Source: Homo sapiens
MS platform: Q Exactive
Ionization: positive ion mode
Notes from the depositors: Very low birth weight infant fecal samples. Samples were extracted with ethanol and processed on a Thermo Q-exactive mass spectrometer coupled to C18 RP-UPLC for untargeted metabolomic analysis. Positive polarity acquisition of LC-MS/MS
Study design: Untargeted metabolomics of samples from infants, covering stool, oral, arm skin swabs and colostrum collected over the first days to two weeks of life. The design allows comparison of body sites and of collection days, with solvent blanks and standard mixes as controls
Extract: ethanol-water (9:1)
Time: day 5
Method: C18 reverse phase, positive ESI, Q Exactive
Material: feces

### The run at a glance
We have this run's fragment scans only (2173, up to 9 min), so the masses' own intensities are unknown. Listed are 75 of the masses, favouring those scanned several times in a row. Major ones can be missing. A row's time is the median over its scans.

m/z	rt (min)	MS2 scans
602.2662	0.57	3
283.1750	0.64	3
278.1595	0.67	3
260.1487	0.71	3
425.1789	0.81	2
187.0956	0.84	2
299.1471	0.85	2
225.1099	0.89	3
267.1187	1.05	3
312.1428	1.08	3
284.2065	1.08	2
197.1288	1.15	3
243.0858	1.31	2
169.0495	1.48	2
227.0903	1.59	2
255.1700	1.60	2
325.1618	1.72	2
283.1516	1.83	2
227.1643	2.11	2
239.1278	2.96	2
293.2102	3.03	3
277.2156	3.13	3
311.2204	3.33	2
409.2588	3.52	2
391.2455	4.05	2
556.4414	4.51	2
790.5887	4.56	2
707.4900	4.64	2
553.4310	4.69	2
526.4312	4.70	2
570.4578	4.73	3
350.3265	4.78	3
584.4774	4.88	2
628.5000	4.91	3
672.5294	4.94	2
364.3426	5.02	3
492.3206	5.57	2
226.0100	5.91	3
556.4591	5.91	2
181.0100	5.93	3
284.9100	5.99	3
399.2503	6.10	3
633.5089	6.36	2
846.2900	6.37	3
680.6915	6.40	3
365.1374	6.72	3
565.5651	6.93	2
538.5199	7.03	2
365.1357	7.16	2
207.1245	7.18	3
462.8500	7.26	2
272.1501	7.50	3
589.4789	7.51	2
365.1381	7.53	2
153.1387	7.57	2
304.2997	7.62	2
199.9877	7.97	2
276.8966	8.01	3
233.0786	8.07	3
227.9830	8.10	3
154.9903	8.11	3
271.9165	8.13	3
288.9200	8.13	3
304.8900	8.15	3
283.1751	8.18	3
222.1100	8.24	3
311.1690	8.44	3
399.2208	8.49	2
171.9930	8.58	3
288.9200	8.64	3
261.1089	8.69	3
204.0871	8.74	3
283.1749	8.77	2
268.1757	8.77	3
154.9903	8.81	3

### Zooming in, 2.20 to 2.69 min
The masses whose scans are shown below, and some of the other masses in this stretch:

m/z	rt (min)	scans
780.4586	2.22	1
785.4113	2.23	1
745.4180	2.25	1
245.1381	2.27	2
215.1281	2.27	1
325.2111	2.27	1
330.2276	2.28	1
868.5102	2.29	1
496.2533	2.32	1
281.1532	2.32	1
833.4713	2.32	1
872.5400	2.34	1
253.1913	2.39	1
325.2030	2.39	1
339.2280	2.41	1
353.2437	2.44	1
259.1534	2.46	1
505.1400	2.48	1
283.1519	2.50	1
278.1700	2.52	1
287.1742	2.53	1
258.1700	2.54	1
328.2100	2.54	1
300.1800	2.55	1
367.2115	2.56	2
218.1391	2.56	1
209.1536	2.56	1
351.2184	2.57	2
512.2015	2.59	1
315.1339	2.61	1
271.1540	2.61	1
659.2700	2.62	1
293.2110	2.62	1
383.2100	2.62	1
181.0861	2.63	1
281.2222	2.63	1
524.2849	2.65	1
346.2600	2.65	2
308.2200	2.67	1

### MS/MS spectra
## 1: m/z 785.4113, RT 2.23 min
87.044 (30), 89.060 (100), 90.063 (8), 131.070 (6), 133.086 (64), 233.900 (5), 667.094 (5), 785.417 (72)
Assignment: Small ions: 89.060 C4H9O2+, 87.044 C4H7O2+. Formula: undetermined. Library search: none.

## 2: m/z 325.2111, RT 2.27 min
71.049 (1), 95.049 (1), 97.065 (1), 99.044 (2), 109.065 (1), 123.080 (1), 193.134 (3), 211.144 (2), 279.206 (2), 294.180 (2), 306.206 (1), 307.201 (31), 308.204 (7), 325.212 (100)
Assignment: Ion formula probably C17H29N2O4+. Confidence 0.72.
Fragment ions:
325.212 precursor
307.201 C17H27N2O3+ loss of H2O
279.206 C16H27N2O2+ loss of CH2O2
211.144 C11H19N2O2+
193.134 C11H17N2O+
123.080 C8H11O+
99.044 C5H7O2+

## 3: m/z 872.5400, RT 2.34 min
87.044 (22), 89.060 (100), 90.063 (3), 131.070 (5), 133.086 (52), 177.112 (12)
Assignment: [M+NH4]+ of C38H78O20, probably OCCOCCOCCOCCOCCOCCOCCOCCOCCOCCOCCOCCOCCOCCOCCOCCOCCOCCOCCO. Confidence 0.73. Likely class: Organooxygen compounds.
Fragment ions:
177.112 C8H17O4+
133.086 C6H13O3+
131.070 C6H11O3+
89.060 C4H9O2+
87.044 C4H7O2+
Ranked candidates for C38H78O20 [M+NH4]+:
OCCOCCOCCOCCOCCOCCOCCOCCOCCOCCOCCOCCOCCOCCOCCOCCOCCOCCOCCO: 0.73
none of these: 0.27

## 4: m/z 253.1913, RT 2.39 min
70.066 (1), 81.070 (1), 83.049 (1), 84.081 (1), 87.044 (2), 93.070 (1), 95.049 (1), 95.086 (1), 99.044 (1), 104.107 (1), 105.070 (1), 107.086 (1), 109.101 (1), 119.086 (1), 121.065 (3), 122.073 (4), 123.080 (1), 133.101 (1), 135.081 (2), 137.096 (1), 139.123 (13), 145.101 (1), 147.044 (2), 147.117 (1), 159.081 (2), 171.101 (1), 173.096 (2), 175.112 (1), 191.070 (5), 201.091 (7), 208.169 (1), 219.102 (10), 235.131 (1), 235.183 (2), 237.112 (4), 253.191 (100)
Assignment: Small ions: 147.117 C11H15+, 145.101 C11H13+, 139.123 C8H15N2+, 133.101 C10H13+, 119.086 C9H11+, 109.101 C8H13+, 107.086 C8H11+, 105.070 C8H9+, 104.107 C5H14NO+, 95.086 C7H11+, 93.070 C7H9+, 87.044 C4H7O2+, 84.081 C5H10N+, 81.070 C6H9+, 70.066 C4H8N+. Formula: undetermined. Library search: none.

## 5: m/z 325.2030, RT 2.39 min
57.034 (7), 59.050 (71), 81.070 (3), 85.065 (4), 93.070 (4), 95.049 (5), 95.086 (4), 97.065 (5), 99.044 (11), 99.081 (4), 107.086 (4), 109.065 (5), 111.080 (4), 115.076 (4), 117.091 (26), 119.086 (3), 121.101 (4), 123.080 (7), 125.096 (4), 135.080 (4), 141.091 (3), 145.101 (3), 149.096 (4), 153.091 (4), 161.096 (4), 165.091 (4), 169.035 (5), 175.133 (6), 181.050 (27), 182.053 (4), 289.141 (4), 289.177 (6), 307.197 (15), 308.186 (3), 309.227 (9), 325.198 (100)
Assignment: Ion C18H29O5+, likely [M+H]+ of C18H28O5; structure open. Confidence 0.93.
Fragment ions:
325.198 precursor
181.050 C9H9O4+
175.133 C9H19O3+
165.091 C10H13O2+
161.096 C11H13O+
153.091 C9H13O2+
149.096 C10H13O+
145.101 C11H13+
141.091 C8H13O2+
135.080 C9H11O+
125.096 C8H13O+
123.080 C8H11O+
121.101 C9H13+
119.086 C9H11+
117.091 C6H13O2+
115.076 C6H11O2+
111.080 C7H11O+
109.065 C7H9O+
107.086 C8H11+
99.081 C6H11O+
99.044 C5H7O2+
97.065 C6H9O+
95.086 C7H11+
95.049 C6H7O+
93.070 C7H9+
85.065 C5H9O+
81.070 C6H9+
59.050 C3H7O+
57.034 C3H5O+

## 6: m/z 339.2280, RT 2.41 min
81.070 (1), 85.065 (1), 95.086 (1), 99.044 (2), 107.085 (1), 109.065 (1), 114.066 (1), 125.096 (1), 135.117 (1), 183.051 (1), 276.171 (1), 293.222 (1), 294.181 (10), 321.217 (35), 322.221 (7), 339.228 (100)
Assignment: Level 4: C18H30N2O4 | [M+H]+.
Fragment ions:
339.228 precursor
321.217 C18H29N2O3+ loss of H2O
294.181 C17H26O4+•
293.222 C17H29N2O2+ loss of CH2O2
99.044 C5H7O2+

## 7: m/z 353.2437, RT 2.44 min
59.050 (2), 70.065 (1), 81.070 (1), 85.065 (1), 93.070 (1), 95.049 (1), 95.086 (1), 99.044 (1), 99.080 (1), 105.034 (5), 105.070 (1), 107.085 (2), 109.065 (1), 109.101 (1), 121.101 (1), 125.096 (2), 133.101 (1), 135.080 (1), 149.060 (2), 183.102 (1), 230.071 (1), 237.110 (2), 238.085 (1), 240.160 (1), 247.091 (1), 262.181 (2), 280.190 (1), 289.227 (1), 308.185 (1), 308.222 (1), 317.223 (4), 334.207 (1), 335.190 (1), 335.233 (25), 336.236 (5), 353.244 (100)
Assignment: Ion formula probably C19H33N2O4+. Confidence 0.88.
Fragment ions:
353.244 precursor
335.233 C19H31N2O3+ loss of H2O
317.223 C19H29N2O2+ loss of 2 H2O
308.222 C18H30NO3+ loss of CH3NO
280.190 C16H26NO3+ loss of C3H7NO
262.181 C16H24NO2+ loss of C3H9NO2
240.160 C13H22NO3+
149.060 C9H9O2+
135.080 C9H11O+
133.101 C10H13+
125.096 C8H13O+
109.101 C8H13+
109.065 C7H9O+
107.085 C8H11+
105.034 C7H5O+
99.044 C5H7O2+
95.086 C7H11+
95.049 C6H7O+
93.070 C7H9+
81.070 C6H9+
70.065 C4H8N+
59.050 C3H7O+

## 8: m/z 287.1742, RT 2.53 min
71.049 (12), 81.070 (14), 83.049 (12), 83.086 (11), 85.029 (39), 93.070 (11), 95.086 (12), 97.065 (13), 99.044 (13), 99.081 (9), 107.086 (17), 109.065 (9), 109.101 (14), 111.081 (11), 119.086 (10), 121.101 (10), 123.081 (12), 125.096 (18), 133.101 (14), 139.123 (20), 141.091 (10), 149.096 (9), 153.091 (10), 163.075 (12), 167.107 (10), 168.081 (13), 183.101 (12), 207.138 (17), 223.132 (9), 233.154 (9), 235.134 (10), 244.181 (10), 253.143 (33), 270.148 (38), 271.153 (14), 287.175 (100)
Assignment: Losses from the precursor: NH3 to 270.148. Small ions: 139.123 C8H15N2+, 133.101 C10H13+, 121.101 C9H13+, 119.086 C9H11+, 109.101 C8H13+, 107.086 C8H11+, 95.086 C7H11+, 93.070 C7H9+, 85.029 C4H5O2+, 83.086 C6H11+, 81.070 C6H9+. Formula: undetermined. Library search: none.

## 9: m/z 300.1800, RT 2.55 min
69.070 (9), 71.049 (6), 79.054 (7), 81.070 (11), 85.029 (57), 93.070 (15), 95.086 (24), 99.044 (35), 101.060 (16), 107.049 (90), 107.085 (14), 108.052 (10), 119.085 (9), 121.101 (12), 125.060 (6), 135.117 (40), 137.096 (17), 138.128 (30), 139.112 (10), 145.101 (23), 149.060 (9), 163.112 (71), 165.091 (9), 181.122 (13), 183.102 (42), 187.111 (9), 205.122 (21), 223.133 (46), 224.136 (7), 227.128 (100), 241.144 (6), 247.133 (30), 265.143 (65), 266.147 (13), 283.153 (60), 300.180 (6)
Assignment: [M+H]+ of CAR 8:2;O, C15H25NO5 (rule-based lipid annotation).
Fragment ions:
300.180 precursor
283.153 C15H23O5+ loss of NH3
265.143 C15H21O4+ loss of H2O + NH3
247.133 C15H19O3+ loss of 2 H2O + NH3
241.144 C13H21O4+ loss of C2H5NO
227.128 C12H19O4+ loss of C3H7NO
223.133 C13H19O3+ loss of C2H7NO2
205.122 C13H17O2+
187.111 C13H15O+
183.102 C10H15O3+
181.122 C11H17O2+
165.091 C10H13O2+
163.112 C11H15O+
149.060 C9H9O2+
145.101 C11H13+
139.112 C9H15O+
138.128 C9H16N+
137.096 C9H13O+
135.117 C10H15+
125.060 C7H9O2+
121.101 C9H13+
119.085 C9H11+
107.085 C8H11+
107.049 C7H7O+
101.060 C5H9O2+
99.044 C5H7O2+
95.086 C7H11+
93.070 C7H9+
85.029 C4H5O2+
81.070 C6H9+
79.054 C6H7+
71.049 C4H7O+
69.070 C5H9+

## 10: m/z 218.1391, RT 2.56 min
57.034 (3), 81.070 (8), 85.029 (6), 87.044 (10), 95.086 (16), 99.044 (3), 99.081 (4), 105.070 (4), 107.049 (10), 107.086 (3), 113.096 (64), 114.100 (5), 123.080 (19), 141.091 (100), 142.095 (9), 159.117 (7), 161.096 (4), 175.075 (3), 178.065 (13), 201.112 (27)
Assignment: Ion C10H20NO4+, likely [M+NH4]+ of C10H16O4; structure open. Confidence 0.97.
Fragment ions:
201.112 C10H17O4+ loss of NH3
141.091 C8H13O2+ loss of C2H7NO2
123.080 C8H11O+
113.096 C7H13O+
107.049 C7H7O+
95.086 C7H11+
87.044 C4H7O2+
85.029 C4H5O2+
81.070 C6H9+

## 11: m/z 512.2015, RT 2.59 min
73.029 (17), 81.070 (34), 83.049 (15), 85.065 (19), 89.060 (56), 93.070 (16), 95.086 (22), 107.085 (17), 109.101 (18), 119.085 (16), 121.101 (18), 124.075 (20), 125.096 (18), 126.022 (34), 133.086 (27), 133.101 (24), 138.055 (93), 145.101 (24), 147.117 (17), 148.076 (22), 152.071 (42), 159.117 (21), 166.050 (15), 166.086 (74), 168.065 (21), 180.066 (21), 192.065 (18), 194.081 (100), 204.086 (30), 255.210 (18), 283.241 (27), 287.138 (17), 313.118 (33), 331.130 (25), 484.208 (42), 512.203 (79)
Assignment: Losses from the precursor: CO to 484.208. Small ions: 159.117 C12H15+, 147.117 C11H15+, 145.101 C11H13+, 133.101 C10H13+, 121.101 C9H13+, 119.085 C9H11+, 109.101 C8H13+, 107.085 C8H11+, 95.086 C7H11+, 93.070 C7H9+, 89.060 C4H9O2+, 81.070 C6H9+, 73.029 C3H5O2+. Ranked ion formulas (unconfirmed): C24H35NO9P+ 0.21. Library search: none.

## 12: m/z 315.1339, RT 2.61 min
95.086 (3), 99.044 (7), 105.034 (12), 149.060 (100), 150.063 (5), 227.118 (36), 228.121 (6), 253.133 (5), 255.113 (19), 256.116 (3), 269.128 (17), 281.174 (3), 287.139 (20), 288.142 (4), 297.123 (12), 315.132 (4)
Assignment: Ion C17H19N2O4+, likely [M+H]+ of C17H18N2O4; structure open. Confidence 0.76.
Fragment ions:
315.132 precursor
297.123 C17H17N2O3+ loss of H2O
287.139 C16H19N2O3+ loss of CO
269.128 C16H17N2O2+ loss of CH2O2
255.113 C15H15N2O2+ loss of C2H4O2
253.133 C16H17N2O+ loss of CH2O3
227.118 C14H15N2O+ loss of C3H4O3
149.060 C9H9O2+
105.034 C7H5O+
99.044 C5H7O2+

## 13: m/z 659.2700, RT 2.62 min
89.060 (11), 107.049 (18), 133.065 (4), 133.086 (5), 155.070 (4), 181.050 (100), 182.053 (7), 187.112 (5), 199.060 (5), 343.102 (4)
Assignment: The ion is C34H43O13+. Confidence 0.91.
Fragment ions:
199.060 C9H11O5+
187.112 C13H15O+
181.050 C9H9O4+
155.070 C8H11O3+
133.086 C6H13O3+
133.065 C9H9O+
107.049 C7H7O+
89.060 C4H9O2+

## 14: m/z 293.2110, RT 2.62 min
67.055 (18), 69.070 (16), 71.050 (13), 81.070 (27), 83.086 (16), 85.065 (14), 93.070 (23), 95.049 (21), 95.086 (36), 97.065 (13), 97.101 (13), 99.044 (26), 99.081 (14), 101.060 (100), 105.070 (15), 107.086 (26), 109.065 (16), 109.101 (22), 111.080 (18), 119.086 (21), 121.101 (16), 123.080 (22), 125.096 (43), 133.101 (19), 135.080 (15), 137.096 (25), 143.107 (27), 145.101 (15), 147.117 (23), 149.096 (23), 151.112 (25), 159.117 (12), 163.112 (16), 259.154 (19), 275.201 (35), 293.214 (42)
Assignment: The ion is C18H29O3+. Confidence 1.00.
Fragment ions:
293.214 precursor
275.201 C18H27O2+ loss of H2O
163.112 C11H15O+
159.117 C12H15+
151.112 C10H15O+
149.096 C10H13O+
147.117 C11H15+
145.101 C11H13+
143.107 C8H15O2+
137.096 C9H13O+
135.080 C9H11O+
133.101 C10H13+
125.096 C8H13O+
123.080 C8H11O+
121.101 C9H13+
119.086 C9H11+
111.080 C7H11O+
109.101 C8H13+
109.065 C7H9O+
107.086 C8H11+
105.070 C8H9+
101.060 C5H9O2+
99.081 C6H11O+
99.044 C5H7O2+
97.101 C7H13+
97.065 C6H9O+
95.086 C7H11+
95.049 C6H7O+
93.070 C7H9+
85.065 C5H9O+
83.086 C6H11+
81.070 C6H9+
71.050 C4H7O+
69.070 C5H9+
67.055 C5H7+

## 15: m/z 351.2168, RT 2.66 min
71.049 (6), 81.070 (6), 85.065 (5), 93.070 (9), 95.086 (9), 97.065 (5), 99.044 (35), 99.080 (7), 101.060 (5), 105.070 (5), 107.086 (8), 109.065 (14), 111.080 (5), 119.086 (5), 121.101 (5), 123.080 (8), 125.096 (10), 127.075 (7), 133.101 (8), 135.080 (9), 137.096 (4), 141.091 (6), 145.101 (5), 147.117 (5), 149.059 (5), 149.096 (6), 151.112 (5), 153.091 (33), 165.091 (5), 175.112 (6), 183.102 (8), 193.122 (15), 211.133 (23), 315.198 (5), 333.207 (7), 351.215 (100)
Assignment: Ion C20H31O5+, likely [M+H]+ of C20H30O5; structure open. Confidence 0.73.
Fragment ions:
351.215 precursor
333.207 C20H29O4+ loss of H2O
211.133 C12H19O3+
193.122 C12H17O2+
183.102 C10H15O3+
175.112 C12H15O+
165.091 C10H13O2+
153.091 C9H13O2+
151.112 C10H15O+
149.096 C10H13O+
149.059 C9H9O2+
147.117 C11H15+
145.101 C11H13+
141.091 C8H13O2+
137.096 C9H13O+
135.080 C9H11O+
133.101 C10H13+
127.075 C7H11O2+
125.096 C8H13O+
123.080 C8H11O+
121.101 C9H13+
119.086 C9H11+
111.080 C7H11O+
109.065 C7H9O+
107.086 C8H11+
105.070 C8H9+
101.060 C5H9O2+
99.080 C6H11O+
99.044 C5H7O2+
97.065 C6H9O+
95.086 C7H11+
93.070 C7H9+
85.065 C5H9O+
81.070 C6H9+
71.049 C4H7O+

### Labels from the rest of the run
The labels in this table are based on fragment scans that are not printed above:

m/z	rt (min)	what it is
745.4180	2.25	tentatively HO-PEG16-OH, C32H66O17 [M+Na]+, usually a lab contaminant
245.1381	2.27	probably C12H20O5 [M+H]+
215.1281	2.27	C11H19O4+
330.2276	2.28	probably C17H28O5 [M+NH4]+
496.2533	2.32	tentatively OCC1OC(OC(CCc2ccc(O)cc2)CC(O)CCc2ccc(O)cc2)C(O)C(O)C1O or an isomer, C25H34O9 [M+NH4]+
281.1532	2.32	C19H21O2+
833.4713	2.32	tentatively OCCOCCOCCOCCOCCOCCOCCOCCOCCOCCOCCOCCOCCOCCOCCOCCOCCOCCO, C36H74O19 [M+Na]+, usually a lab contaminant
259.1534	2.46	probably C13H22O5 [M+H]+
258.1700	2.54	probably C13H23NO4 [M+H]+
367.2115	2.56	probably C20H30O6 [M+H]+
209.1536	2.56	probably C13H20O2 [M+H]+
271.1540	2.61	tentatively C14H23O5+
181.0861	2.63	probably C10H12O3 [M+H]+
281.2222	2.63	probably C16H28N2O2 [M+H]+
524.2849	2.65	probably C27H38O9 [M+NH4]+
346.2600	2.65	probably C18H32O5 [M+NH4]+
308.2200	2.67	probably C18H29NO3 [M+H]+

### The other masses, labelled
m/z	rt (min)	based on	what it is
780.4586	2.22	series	probably a PEG-type polymer or detergent, one of a series with steps of C2H4O
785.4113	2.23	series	probably a PEG-type polymer or detergent, one of a series with steps of C2H4O
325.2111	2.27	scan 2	tentatively C17H29N2O4+
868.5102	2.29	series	probably a PEG-type polymer or detergent, one of a series with steps of C2H4O
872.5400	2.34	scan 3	likely OCCOCCOCCOCCOCCOCCOCCOCCOCCOCCOCCOCCOCCOCCOCCOCCOCCOCCOCCO, C38H78O20 [M+NH4]+, usually a lab contaminant
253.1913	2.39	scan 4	no label
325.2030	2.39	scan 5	probably C18H28O5 [M+H]+
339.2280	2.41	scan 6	probably C18H30N2O4 [M+H]+
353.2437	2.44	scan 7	tentatively C19H33N2O4+
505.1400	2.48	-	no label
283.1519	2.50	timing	probably [M+H-NH3]+ of the molecule that gives 300.1800 (CAR 8:2;O)
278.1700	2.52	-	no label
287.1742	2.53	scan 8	no label
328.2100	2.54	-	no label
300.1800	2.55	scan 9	CAR 8:2;O, C15H25NO5 [M+H]+
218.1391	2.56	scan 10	probably C10H16O4 [M+NH4]+
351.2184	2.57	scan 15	probably C20H30O5 [M+H]+
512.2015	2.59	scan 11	no label
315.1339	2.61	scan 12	probably C17H18N2O4 [M+H]+
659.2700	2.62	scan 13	C34H43O13+
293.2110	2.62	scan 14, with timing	probably [M+H-2H2O]+ of the molecule that gives 346.2600 (C18H32O5)
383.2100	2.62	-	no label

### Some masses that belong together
- At 2.55 min, 2 masses probably come from one molecule, CAR 8:2;O (C15H25NO5): 300.1800 [M+H]+ and 283.1519 [M+H-NH3]+.
- At 2.65 min, 2 masses probably come from one molecule, C18H32O5: 346.2600 [M+NH4]+ and 293.2110 [M+H-2H2O]+.